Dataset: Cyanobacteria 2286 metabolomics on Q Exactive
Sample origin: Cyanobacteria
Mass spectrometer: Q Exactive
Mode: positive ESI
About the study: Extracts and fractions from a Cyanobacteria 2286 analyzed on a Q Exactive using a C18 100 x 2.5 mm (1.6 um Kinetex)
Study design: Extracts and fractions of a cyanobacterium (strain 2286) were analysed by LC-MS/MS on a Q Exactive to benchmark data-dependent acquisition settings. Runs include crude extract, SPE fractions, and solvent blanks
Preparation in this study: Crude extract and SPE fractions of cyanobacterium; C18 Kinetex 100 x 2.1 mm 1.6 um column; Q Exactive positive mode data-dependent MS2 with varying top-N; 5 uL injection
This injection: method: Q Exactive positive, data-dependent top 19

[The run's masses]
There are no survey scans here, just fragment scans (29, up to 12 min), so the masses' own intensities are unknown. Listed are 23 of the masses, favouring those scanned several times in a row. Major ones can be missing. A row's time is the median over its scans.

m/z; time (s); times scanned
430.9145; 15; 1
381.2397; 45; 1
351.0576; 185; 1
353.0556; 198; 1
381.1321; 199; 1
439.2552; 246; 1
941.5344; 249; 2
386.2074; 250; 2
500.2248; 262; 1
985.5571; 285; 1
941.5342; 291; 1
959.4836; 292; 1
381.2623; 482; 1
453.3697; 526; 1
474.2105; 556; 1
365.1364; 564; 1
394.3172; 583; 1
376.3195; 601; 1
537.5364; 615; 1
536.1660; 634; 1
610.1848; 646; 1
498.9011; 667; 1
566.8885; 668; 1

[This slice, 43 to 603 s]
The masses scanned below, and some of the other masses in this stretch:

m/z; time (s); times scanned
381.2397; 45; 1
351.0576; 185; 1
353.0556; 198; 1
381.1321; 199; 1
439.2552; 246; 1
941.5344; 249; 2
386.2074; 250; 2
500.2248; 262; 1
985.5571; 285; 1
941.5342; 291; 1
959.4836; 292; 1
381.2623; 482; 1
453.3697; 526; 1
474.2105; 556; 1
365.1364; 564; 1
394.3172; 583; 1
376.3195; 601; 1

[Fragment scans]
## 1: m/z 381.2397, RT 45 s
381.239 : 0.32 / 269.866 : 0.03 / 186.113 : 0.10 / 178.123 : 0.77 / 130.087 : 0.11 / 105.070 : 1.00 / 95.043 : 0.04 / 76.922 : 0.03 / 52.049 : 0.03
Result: Tentative formulas, best first: C20H33N2O5+, score 0.52. Top candidate: [M+H]+ of C20H32N2O5. Under C20H33N2O5+: fragment formulas: 178.123 C11H16NO+, 105.070 C8H9+. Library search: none.

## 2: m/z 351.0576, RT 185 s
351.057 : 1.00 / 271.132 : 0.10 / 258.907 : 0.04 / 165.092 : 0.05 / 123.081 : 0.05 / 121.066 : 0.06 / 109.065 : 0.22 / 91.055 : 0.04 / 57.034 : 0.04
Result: By mass alone: 123.081 C8H11O+, 121.066 C8H9O+, 91.055 C7H7+, 57.034 C3H5O+. Commonly read as 91.055 (benzyl or tropylium), though other structures fit. No formula scored well. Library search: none.

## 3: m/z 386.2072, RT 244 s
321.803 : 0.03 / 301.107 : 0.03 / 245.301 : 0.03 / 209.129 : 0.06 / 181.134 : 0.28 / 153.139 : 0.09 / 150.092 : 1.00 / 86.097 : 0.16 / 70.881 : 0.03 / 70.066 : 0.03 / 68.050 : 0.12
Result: Likely formula C21H27N3O4 ([M+H]+, ion C21H28N3O4+). Class: Carboxylic acids and derivatives.

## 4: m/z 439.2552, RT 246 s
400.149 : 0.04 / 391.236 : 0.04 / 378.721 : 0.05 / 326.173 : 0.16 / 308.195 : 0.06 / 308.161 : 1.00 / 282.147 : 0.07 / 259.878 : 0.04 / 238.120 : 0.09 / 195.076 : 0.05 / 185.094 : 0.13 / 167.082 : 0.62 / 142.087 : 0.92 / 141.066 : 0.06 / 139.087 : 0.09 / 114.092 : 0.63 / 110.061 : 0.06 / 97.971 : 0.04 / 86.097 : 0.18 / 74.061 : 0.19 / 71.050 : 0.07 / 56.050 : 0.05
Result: By mass alone: 139.087 C7H11N2O+, 110.061 C6H8NO+, 86.097 C5H12N+, 74.061 C3H8NO+, 71.050 C4H7O+. Commonly read as 86.097 (leucine or isoleucine immonium), though other structures fit. Tentative formulas, best first: C21H35N4O6+, score 0.11. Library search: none.

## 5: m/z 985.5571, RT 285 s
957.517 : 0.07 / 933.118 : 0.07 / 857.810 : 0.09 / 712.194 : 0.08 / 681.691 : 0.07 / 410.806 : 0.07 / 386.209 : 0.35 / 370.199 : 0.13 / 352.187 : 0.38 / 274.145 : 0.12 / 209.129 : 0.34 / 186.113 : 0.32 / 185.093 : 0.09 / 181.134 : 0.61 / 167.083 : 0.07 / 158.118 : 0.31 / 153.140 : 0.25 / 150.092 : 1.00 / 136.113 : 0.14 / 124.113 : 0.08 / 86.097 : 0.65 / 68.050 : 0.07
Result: By mass alone: 158.118 C8H16NO2+, 150.092 C9H12NO+, 136.113 C9H14N+, 124.113 C8H14N+, 86.097 C5H12N+. Commonly read as 86.097 (leucine or isoleucine immonium), though other structures fit. No formula scored well. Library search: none.

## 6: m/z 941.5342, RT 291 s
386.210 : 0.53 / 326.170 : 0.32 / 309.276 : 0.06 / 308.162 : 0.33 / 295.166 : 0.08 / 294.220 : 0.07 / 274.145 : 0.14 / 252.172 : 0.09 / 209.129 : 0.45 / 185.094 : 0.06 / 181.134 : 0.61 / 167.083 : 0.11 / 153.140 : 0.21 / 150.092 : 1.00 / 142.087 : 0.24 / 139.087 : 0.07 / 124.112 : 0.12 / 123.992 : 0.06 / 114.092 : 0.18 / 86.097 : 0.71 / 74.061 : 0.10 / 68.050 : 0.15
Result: Tentative composition C47H73N8O12+.

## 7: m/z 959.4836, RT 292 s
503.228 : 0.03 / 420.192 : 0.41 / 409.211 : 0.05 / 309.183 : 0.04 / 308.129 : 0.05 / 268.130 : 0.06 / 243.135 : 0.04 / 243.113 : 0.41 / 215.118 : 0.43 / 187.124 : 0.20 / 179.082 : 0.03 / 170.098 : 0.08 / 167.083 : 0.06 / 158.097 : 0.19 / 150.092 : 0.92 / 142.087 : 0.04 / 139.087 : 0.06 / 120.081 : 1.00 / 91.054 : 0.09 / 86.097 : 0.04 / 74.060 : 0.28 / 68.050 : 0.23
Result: By mass alone: 158.097 C11H12N+, 120.081 C8H10N+, 91.054 C7H7+, 74.060 C3H8NO+, 68.050 C4H6N+. Commonly read as 120.081 (phenylalanine immonium), though other structures fit. No formula scored well. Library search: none.

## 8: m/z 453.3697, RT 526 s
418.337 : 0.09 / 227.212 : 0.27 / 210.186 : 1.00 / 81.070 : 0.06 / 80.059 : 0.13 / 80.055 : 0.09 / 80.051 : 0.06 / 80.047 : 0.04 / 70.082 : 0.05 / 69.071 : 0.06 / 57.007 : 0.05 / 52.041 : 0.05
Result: Tentative composition C26H49N2O4+. A better scan would help confirm this.

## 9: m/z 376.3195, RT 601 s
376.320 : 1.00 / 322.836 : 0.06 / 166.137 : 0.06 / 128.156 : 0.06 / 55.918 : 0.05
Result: The ion is C22H43NNaO2+. This ion alone may not settle the call.

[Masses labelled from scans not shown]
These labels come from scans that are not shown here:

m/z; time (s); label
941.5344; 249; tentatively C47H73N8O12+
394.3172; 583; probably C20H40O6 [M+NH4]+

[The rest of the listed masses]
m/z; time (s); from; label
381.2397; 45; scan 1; unknown
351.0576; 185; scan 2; unknown
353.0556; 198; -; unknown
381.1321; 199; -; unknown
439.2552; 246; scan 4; unknown
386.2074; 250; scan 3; probably C21H27N3O4 [M+H]+
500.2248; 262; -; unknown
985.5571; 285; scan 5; unknown
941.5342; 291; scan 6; tentatively C47H73N8O12+
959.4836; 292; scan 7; unknown
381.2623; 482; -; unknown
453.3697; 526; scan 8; tentatively C26H49N2O4+
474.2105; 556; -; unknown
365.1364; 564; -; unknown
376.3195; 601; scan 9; probably C22H43NNaO2+